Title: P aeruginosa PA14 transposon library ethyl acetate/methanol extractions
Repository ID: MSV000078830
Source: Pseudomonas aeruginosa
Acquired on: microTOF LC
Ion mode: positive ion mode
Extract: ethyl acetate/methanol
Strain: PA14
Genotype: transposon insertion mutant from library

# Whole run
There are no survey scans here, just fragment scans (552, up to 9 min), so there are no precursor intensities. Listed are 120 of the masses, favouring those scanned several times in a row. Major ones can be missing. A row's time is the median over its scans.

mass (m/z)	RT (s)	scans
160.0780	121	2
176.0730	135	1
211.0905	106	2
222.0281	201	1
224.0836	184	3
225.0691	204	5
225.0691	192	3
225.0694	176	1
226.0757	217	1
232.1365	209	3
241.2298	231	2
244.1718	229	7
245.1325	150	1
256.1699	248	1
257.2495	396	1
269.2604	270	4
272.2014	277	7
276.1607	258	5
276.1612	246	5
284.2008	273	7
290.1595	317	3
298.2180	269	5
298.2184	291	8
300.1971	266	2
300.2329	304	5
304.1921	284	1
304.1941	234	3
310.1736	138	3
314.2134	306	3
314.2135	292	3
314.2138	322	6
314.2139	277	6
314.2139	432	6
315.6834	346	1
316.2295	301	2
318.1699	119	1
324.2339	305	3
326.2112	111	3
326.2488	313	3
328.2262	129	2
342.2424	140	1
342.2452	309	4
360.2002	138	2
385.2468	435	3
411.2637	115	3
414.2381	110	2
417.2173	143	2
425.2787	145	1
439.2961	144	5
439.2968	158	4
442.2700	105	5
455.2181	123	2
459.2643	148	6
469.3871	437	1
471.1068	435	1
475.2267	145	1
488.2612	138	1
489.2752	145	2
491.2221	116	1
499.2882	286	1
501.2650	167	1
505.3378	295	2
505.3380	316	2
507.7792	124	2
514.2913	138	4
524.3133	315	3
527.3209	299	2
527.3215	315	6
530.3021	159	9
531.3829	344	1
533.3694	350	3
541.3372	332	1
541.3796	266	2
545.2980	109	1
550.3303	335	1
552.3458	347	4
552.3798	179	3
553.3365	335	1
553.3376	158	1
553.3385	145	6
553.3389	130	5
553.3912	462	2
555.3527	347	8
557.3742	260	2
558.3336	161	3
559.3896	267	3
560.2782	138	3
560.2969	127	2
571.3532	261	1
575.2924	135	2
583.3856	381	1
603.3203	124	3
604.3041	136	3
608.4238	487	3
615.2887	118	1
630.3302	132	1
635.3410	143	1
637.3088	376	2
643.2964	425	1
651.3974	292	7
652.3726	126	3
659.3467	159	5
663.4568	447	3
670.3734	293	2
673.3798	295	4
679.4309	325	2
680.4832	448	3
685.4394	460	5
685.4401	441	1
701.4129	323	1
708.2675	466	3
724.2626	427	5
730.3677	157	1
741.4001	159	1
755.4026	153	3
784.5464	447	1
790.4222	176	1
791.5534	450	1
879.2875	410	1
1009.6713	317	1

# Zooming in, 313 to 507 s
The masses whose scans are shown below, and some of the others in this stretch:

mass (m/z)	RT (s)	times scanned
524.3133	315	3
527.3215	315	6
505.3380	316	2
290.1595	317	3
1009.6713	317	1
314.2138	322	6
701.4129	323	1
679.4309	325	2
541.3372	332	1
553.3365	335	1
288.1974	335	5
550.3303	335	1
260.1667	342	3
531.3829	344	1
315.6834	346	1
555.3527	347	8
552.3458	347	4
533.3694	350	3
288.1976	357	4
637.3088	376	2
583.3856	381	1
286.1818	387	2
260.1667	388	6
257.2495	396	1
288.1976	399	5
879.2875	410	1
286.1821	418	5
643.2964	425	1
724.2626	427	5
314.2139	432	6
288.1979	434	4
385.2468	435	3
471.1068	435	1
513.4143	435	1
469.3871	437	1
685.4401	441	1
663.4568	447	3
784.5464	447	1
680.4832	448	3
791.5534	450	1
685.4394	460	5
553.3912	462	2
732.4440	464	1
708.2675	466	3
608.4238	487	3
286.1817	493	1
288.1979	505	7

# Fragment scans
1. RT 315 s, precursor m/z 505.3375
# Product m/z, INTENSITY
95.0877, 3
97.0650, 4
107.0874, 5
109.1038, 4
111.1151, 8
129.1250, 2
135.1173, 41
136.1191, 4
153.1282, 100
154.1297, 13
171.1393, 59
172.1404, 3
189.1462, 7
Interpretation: [M+H]+ of C26H48O9; probably Rha-C10-C10, CCCCCCCC(CC(=O)O)OC(=O)CC(CCCCCCC)OC1OC(C)C(O)C(O)C1O or a near isomer. Estimated probability 0.79. Likely class: Fatty Acyls.
Annotated peaks: 189.1462 C10H21O3+ | 171.1393 C10H19O2+ | 153.1282 C10H17O+ | 135.1173 C10H15+ | 111.1151 C8H15+ | 107.0874 C8H11+ | 97.0650 C6H9O+

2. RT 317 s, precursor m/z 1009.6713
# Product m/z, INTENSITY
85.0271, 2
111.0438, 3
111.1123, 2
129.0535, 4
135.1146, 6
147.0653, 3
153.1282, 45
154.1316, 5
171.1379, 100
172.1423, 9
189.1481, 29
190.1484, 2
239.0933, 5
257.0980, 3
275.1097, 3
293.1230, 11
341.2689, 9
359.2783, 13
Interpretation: Elutes with scan 1, and the two masses fit one molecule, C26H48O9, as [M+H]+ there and [2M+H]+ here. [2M+H]+ of C26H48O9; a weak lead is Rha-C10-C10, CCCCCCCC(CC(=O)O)OC(=O)CC(CCCCCCC)OC1OC(C)C(O)C(O)C1O or something close to it. Estimated probability 0.64. Likely class: Fatty Acyls. This ion alone may not settle the call.
Annotated peaks: 359.2783 C20H39O5+ | 341.2689 C20H37O4+ | 293.1230 C12H21O8+ | 239.0933 C12H15O5+ | 189.1481 C10H21O3+ | 171.1379 C10H19O2+ | 153.1282 C10H17O+

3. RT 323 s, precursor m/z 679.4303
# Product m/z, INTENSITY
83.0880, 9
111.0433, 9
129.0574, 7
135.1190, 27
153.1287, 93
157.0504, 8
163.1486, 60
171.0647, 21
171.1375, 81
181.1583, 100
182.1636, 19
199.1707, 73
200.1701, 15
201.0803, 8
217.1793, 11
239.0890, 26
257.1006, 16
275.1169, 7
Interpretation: [M+H]+ of C34H62O13; a weak lead is CCCCCCCCCC(CC(=O)OC(CCCCCCC)CC(=O)O)OC1OC(C)C(O)C(O)C1OC1OC(C)C(O)C(O)C1O or something close to it. Estimated probability 0.52. Likely class: Fatty Acyls.
Chance of each structure for C34H62O13 [M+H]+: CCCCCCCCCC(CC(=O)OC(CCCCCCC)CC(=O)O)OC1OC(C)C(O)C(O)C1OC1OC(C)C(O)C(O)C1O 18% | CCCCCCCCCC(CC(=O)O)OC(=O)CC(CCCCCCC)OC1OC(C)C(O)C(O)C1OC1OC(C)C(O)C(O)C1O 14% | something else 68%
Annotated peaks: 257.1006 C12H17O6+ | 239.0890 C12H15O5+ | 217.1793 C12H25O3+ | 199.1707 C12H23O2+ | 181.1583 C12H21O+ | 171.1375 C10H19O2+ | 171.0647 C8H11O4+ | 163.1486 C12H19+ | 157.0504 C7H9O4+ | 153.1287 C10H17O+ | 111.0433 C6H7O2+

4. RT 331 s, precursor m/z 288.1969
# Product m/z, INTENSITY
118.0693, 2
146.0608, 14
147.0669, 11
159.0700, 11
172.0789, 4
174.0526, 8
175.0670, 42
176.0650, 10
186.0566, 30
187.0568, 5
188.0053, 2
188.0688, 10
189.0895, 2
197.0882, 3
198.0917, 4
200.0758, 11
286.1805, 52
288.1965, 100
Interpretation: Ion formula C18H26NO2+; adduct and structure open.

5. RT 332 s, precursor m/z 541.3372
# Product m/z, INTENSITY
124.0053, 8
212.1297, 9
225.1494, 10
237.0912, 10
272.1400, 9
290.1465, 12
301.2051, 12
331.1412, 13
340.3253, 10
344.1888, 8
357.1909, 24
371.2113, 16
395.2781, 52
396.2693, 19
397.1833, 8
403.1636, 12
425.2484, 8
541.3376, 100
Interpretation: Likely formula C27H50O9 ([M+Na]+, ion C27H50NaO9+). Estimated probability 0.91. Likely class: Fatty Acyls. This scan alone may not settle the call.
Chance of each structure for C27H50O9 [M+Na]+: CCCCCCCCC(CC(=O)OC(CCCCCCC)CC(=O)O)OC1OC(C)C(O)C(O)C1O 6% | CCCCCCCCC(CC(=O)O)OC(=O)CC(CCCCCCC)OC1OC(C)C(O)C(O)C1O (in silico) 5% | something else 89%
Annotated peaks: 541.3376 C27H50NaO9+ precursor | 425.2484 C21H38NaO7+ (C6H12O2 lost) | 397.1833 C18H30NaO8+ (C9H20O lost) | 331.1412 C15H23O8+ | 225.1494 C13H21O3+

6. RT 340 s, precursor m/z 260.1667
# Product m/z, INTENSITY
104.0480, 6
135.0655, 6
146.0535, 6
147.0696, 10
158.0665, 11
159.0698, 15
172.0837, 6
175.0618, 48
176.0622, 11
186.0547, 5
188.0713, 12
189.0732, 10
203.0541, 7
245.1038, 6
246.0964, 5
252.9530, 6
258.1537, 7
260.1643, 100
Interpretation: Ion formula probably C16H22NO2+.

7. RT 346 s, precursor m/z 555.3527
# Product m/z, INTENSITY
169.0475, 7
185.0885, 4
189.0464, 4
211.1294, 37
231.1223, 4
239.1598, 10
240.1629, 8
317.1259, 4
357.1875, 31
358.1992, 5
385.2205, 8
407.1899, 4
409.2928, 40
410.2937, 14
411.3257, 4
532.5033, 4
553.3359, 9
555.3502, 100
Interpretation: [M+Na]+ of C28H52O9; a weak lead is CCCCCCCCCC(CC(=O)O)OC(=O)CC(CCCCCCC)OC1OC(C)C(O)C(O)C1O or something close to it. This scan alone may not settle the call. Estimated probability 0.51.
Chance of each structure for C28H52O9 [M+Na]+: CCCCCCCCCC(CC(=O)O)OC(=O)CC(CCCCCCC)OC1OC(C)C(O)C(O)C1O 34% | CCCCCCCCCC(CC(=O)OC(CCCCCCC)CC(=O)O)OC1OC(C)C(O)C(O)C1O 11% | something else 55%
Annotated peaks: 555.3502 C28H52NaO9+ precursor | 409.2928 C22H42NaO5+ (C6H10O4 lost) | 317.1259 C14H21O8+ | 239.1598 C12H24NaO3+ | 211.1294 C10H20NaO3+

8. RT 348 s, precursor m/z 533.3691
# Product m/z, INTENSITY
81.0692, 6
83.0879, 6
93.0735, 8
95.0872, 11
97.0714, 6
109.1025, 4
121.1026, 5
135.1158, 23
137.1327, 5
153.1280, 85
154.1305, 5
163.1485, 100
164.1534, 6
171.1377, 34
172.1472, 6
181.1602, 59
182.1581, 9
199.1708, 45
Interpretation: Comes out with scan 7, and together they fit one molecule, C28H52O9, as [M+Na]+ there and [M+H]+ here. Going by this scan only: [M+H]+ of C28H52O9; a weak lead is CCCCCCCCCC(CC(=O)OC(CCCCCCC)CC(=O)O)OC1OC(C)C(O)C(O)C1O or something close to it. Estimated probability 0.52. Likely class: Fatty Acyls.
Chance of each structure for C28H52O9 [M+H]+: CCCCCCCCCC(CC(=O)OC(CCCCCCC)CC(=O)O)OC1OC(C)C(O)C(O)C1O 26% | CCCCCCCCCC(CC(=O)O)OC(=O)CC(CCCCCCC)OC1OC(C)C(O)C(O)C1O 18% | something else 56%
Annotated peaks: 199.1708 C12H23O2+ | 181.1602 C12H21O+ | 171.1377 C10H19O2+ | 163.1485 C12H19+ | 153.1280 C10H17O+ | 137.1327 C10H17+ | 135.1158 C10H15+ | 121.1026 C9H13+ | 109.1025 C8H13+ | 95.0872 C7H11+ | 81.0692 C6H9+

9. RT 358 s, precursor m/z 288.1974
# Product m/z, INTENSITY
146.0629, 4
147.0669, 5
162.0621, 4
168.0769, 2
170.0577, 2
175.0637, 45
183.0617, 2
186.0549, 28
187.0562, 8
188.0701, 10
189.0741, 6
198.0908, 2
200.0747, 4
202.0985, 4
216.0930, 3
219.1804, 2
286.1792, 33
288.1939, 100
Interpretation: Probably not a sample metabolite as such: calcium adduct ion, CaC17H30N+. Estimated probability 0.56.

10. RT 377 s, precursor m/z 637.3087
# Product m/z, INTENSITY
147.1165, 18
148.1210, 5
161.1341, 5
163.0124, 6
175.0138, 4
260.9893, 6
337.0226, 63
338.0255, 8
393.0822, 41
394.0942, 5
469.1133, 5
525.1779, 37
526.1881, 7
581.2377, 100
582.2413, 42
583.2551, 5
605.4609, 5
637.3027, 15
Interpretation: Ion formula probably C33H51O8P2+. Estimated probability 0.58.
Chance of each structure for C33H50O8P2 [M+H]+: CC(C)(C)c1ccc(OP2(=O)OCC3(CO2)COP(=O)(Oc2ccc(C(C)(C)C)cc2C(C)(C)C)OC3)c(C(C)(C)C)c1 47% | something else 53%
Annotated peaks: 637.3027 C33H51O8P2+ precursor | 583.2551 C29H45O8P2+ (C4H6 lost) | 581.2377 C29H43O8P2+ (C4H8 lost) | 525.1779 C25H35O8P2+ (C8H16 lost) | 469.1133 C21H27O8P2+ (C12H24 lost) | 393.0822 C15H23O8P2+ | 175.0138 C6H8O4P+ | 161.1341 C12H17+ | 147.1165 C11H15+

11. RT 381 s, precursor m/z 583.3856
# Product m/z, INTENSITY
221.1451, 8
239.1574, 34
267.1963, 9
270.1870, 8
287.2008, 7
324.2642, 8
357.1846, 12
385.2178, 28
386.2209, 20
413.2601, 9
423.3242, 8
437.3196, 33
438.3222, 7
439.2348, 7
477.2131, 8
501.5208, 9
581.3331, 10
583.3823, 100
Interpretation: Ion formula C30H56NaO9+; adduct and structure open. This scan alone may not settle the call.

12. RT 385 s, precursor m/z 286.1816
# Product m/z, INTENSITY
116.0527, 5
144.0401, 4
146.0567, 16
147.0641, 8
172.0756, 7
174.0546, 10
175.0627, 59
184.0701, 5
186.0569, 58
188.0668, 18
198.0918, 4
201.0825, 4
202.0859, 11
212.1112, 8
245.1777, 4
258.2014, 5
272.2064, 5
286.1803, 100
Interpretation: Ion formula probably C18H24NO2+. This scan alone may not settle the call. Estimated probability 0.75.
Chance of each structure for C18H23NO2 [M+H]+: 1-hydroxy-2-(non-1-en-1-yl)quinolin-4-one, CCCCCCCC=Cc1cc(=O)c2ccccc2n1O 12% | 1-hydroxy-2-[(E)-non-2-enyl]quinolin-4-one, CCCCCCC=CCc1cc(=O)c2ccccc2n1O 4% | something else 84%
Annotated peaks: 286.1803 C18H24NO2+ precursor | 202.0859 C12H12NO2+ (C6H12 lost) | 198.0918 C13H12NO+ (C5H12O lost) | 186.0569 C11H8NO2+ (C7H16 lost) | 174.0546 C10H8NO2+ (C8H16 lost) | 172.0756 C11H10NO+ (C7H14O lost)

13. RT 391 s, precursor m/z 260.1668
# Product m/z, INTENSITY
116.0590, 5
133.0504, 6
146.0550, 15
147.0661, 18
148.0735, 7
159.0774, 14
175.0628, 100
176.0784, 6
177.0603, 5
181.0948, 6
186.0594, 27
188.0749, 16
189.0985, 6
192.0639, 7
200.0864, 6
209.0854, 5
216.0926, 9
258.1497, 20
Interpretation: Probably not a sample metabolite as such: calcium adduct ion, CaC15H26N+. Estimated probability 0.58.

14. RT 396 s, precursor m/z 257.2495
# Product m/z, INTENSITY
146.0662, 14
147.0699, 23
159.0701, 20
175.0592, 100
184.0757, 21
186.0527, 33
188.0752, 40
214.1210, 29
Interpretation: Ion formula probably C16H33O2+. This scan alone may not settle the call. Much of the strong signal is not assigned to this ion.

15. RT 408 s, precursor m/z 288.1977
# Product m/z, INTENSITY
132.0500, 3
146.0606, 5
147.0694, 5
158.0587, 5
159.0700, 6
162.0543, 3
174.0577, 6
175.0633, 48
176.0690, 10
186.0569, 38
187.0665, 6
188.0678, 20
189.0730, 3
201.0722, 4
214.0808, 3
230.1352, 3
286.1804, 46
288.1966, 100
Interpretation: Ion formula probably C18H26NO2+. This scan alone may not settle the call.

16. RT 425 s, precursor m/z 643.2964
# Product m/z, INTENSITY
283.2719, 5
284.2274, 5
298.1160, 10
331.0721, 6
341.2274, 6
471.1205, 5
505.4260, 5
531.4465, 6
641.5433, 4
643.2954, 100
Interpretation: Ion formula probably C33H50NaO7P2+. This ion alone may not settle the call. Estimated probability 0.68.

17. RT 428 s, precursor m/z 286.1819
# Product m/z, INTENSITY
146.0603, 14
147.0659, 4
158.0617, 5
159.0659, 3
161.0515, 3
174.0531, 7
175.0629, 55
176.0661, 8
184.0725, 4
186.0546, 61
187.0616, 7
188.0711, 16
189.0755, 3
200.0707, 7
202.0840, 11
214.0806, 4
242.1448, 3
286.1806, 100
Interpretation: Probably not a sample metabolite as such: calcium adduct ion, CaC15H29NNa+. Estimated probability 0.79.

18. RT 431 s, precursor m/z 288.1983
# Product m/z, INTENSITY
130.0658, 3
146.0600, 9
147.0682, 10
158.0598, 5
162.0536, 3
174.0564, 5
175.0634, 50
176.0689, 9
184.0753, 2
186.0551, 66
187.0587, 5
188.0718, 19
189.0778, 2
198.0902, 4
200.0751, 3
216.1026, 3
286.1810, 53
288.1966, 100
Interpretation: Probably not a sample metabolite as such: calcium adduct ion, CaC17H30N+. Estimated probability 0.56.

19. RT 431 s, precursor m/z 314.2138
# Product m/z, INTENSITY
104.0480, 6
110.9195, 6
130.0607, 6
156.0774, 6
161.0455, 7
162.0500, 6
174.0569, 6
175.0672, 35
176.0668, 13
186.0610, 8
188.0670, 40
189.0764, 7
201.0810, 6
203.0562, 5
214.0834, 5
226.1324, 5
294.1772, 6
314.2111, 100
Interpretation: Ion formula probably C20H28NO2+.

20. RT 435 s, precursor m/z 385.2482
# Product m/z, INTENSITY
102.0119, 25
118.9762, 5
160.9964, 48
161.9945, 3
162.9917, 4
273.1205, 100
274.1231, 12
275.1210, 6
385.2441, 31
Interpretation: Likely formula C19H36N4S2 ([M+H]+, ion C19H37N4S2+). Estimated probability 0.71.
Chance of each structure for C19H36N4S2 [M+H]+: 6-(dioctylamino)-1H-1,3,5-triazine-2,4-dithione, CCCCCCCCN(CCCCCCCC)c1nc(=S)[nH]c(=S)[nH]1 10% | 6-[bis(2-ethylhexyl)amino]-1H-1,3,5-triazine-2,4-dithione, CCCCC(CC)CN(CC(CC)CCCC)c1nc(=S)[nH]c(=S)[nH]1 6% | something else 84%
Annotated peaks: 385.2441 C19H37N4S2+ precursor | 273.1205 C11H21N4S2+ (C8H16 lost)

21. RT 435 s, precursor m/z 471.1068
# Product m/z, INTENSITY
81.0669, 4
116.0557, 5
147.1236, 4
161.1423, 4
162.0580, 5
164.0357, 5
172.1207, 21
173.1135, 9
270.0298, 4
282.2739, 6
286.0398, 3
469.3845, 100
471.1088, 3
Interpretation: Ion formula probably C26H16N4NaO4+. This ion alone may not settle the call. Much of the strong signal is not assigned to this ion.

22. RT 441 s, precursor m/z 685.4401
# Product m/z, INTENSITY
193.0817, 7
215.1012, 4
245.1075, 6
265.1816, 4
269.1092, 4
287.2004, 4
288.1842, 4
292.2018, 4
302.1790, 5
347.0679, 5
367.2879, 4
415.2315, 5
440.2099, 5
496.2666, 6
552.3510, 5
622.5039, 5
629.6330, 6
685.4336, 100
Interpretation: Ion formula C42H63NaO4P+; adduct and structure open. This ion alone may not settle the call.

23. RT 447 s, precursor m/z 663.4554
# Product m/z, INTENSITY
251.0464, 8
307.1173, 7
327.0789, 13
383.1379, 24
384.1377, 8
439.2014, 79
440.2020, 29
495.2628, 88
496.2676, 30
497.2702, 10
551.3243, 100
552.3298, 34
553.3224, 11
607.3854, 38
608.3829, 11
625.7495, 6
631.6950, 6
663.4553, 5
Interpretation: [M+H]+ of C42H63O4P, probably Tris(2,4-di-tert-butylphenyl)phosphate, CC(C)(C)c1ccc(OP(=O)(Oc2ccc(C(C)(C)C)cc2C(C)(C)C)Oc2ccc(C(C)(C)C)cc2C(C)(C)C)c(C(C)(C)C)c1. Estimated probability 0.83. Likely class: Organic phosphoric acids and derivatives.
Chance of each structure for C42H63O4P [M+H]+: Tris(2,4-di-tert-butylphenyl)phosphate, CC(C)(C)c1ccc(OP(=O)(Oc2ccc(C(C)(C)C)cc2C(C)(C)C)Oc2ccc(C(C)(C)C)cc2C(C)(C)C)c(C(C)(C)C)c1 83% | something else 17%
Annotated peaks: 663.4553 C42H64O4P+ precursor | 607.3854 C38H56O4P+ (C4H8 lost) | 551.3243 C34H48O4P+ (C8H16 lost) | 495.2628 C30H40O4P+ (C12H24 lost) | 439.2014 C26H32O4P+ | 383.1379 C22H24O4P+

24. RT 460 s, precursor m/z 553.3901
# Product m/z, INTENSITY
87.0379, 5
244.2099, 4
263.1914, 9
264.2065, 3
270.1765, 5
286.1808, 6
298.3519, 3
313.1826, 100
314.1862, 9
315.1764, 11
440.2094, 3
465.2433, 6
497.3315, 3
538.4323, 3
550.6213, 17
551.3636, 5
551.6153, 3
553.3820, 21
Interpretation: Ion formula probably C30H58NaO5S+. Estimated probability 0.59.
Chance of each structure for C30H58O5S [M+Na]+: Didodecyl 3,3'-sulphinylbispropionate, CCCCCCCCCCCCOC(=O)CC[S+]([O-])CCC(=O)OCCCCCCCCCCCC 48% | something else 52%

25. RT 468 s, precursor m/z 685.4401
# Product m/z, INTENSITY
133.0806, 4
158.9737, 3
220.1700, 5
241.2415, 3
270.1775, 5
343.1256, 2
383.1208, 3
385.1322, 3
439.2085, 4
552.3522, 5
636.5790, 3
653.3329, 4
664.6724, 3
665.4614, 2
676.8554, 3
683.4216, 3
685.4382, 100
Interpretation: Ion formula probably C42H63NaO4P+. This ion alone may not settle the call.

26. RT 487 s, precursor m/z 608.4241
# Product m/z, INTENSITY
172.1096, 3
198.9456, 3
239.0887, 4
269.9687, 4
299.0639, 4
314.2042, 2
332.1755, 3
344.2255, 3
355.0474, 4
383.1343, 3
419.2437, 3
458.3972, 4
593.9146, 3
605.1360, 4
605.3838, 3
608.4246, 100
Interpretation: Ion formula probably C36H60NNaO3P+. This ion alone may not settle the call.

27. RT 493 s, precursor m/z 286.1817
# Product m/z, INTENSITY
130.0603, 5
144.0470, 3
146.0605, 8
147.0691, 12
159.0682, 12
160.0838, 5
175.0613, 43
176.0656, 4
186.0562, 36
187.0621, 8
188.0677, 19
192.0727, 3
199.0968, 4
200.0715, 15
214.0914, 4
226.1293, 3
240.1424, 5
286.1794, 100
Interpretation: Ion formula probably C18H24NO2+. Estimated probability 0.57.
Chance of each structure for C18H23NO2 [M+H]+: 1-hydroxy-2-(non-1-en-1-yl)quinolin-4-one, CCCCCCCC=Cc1cc(=O)c2ccccc2n1O 30% | something else 70%
Annotated peaks: 286.1794 C18H24NO2+ precursor | 200.0715 C12H10NO2+ (C6H14 lost) | 186.0562 C11H8NO2+ (C7H16 lost) | 146.0605 C9H8NO+ (C9H16O lost)

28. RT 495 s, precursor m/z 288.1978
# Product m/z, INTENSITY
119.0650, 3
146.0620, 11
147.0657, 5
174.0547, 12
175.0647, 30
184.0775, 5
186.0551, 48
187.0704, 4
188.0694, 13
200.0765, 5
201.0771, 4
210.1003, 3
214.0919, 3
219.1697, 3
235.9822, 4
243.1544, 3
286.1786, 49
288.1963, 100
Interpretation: Ion formula C18H26NO2+; adduct and structure open.

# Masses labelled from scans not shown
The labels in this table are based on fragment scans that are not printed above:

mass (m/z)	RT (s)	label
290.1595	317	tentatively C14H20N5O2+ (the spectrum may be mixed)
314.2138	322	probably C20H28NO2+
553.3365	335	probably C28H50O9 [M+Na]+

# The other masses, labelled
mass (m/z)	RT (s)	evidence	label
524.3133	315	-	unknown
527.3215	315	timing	probably [M+Na]+ of the molecule that gives 505.3380 (likely Rha-C10-C10 or an isomer)
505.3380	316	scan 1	likely Rha-C10-C10 or an isomer, C26H48O9 [M+H]+
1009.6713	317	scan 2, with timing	probably [2M+H]+ of the molecule that gives 505.3380 (likely Rha-C10-C10 or an isomer)
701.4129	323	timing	probably [M+Na]+ of the molecule that gives 679.4309 (C34H62O13)
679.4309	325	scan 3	tentatively CCCCCCCCCC(CC(=O)OC(CCCCCCC)CC(=O)O)OC1OC(C)C(O)C(O)C1OC1OC(C)C(O)C(O)C1O or an isomer, C34H62O13 [M+H]+
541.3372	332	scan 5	probably C27H50O9 [M+Na]+
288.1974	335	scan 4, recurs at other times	probably C18H26NO2+ (perhaps background, or a peak's tail)
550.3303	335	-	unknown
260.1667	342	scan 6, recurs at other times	tentatively C16H22NO2+ (perhaps background, or a peak's tail)
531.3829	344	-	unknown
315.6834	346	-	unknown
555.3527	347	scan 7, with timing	tentatively CCCCCCCCCC(CC(=O)O)OC(=O)CC(CCCCCCC)OC1OC(C)C(O)C(O)C1O or an isomer, C28H52O9 [M+Na]+, though it may just be [M+Na]+ of the molecule that gives 533.3694 (C28H52O9)
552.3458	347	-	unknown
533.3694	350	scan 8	tentatively CCCCCCCCCC(CC(=O)OC(CCCCCCC)CC(=O)O)OC1OC(C)C(O)C(O)C1O or an isomer, C28H52O9 [M+H]+
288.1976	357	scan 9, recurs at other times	probably a calcium adduct ion (perhaps background, or a peak's tail)
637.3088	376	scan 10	tentatively C33H51O8P2+
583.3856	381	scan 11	probably C30H56NaO9+
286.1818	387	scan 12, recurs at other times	tentatively C18H24NO2+ (perhaps background, or a peak's tail)
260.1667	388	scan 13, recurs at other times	probably a calcium adduct ion (perhaps background, or a peak's tail)
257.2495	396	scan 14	tentatively C16H33O2+ (the spectrum may be mixed)
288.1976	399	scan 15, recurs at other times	tentatively C18H26NO2+ (perhaps background, or a peak's tail)
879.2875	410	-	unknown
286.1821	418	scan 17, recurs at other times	probably a calcium adduct ion (perhaps background, or a peak's tail)
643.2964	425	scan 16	tentatively C33H50NaO7P2+
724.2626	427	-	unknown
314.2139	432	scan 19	tentatively C20H28NO2+
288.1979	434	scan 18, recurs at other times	probably a calcium adduct ion (perhaps background, or a peak's tail)
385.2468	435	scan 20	probably C19H36N4S2 [M+H]+
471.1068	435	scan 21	tentatively C26H16N4NaO4+ (the spectrum may be mixed)
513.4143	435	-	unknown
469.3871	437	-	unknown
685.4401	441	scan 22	probably C42H63NaO4P+
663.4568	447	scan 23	likely Tris(2,4-di-tert-butylphenyl)phosphate, C42H63O4P [M+H]+, usually a lab contaminant
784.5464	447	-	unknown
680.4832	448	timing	probably [M+NH4]+ of the molecule that gives 663.4568 (likely Tris(2,4-di-tert-butylphenyl)phosphate), usually a lab contaminant
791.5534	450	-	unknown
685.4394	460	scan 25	tentatively C42H63NaO4P+
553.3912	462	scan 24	tentatively C30H58NaO5S+
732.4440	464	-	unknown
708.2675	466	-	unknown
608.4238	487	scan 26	tentatively C36H60NNaO3P+
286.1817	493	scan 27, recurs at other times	tentatively C18H24NO2+ (perhaps background, or a peak's tail)
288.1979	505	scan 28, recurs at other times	probably C18H26NO2+ (perhaps background, or a peak's tail)

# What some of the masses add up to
- At 316 s, 3 masses probably come from one molecule, likely Rha-C10-C10 or an isomer (C26H48O9): 505.3380 [M+H]+, 527.3215 [M+Na]+ and 1009.6713 [2M+H]+.
- At 325 s, 2 masses probably come from one molecule, tentatively CCCCCCCCCC(CC(=O)OC(CCCCCCC)CC(=O)O)OC1OC(C)C(O)C(O)C1OC1OC(C)C(O)C(O)C1O or an isomer (C34H62O13): 679.4309 [M+H]+ and 701.4129 [M+Na]+.
- At 447 s, 2 masses probably come from one molecule, likely Tris(2,4-di-tert-butylphenyl)phosphate (C42H63O4P), usually a lab contaminant: 663.4568 [M+H]+ and 680.4832 [M+NH4]+.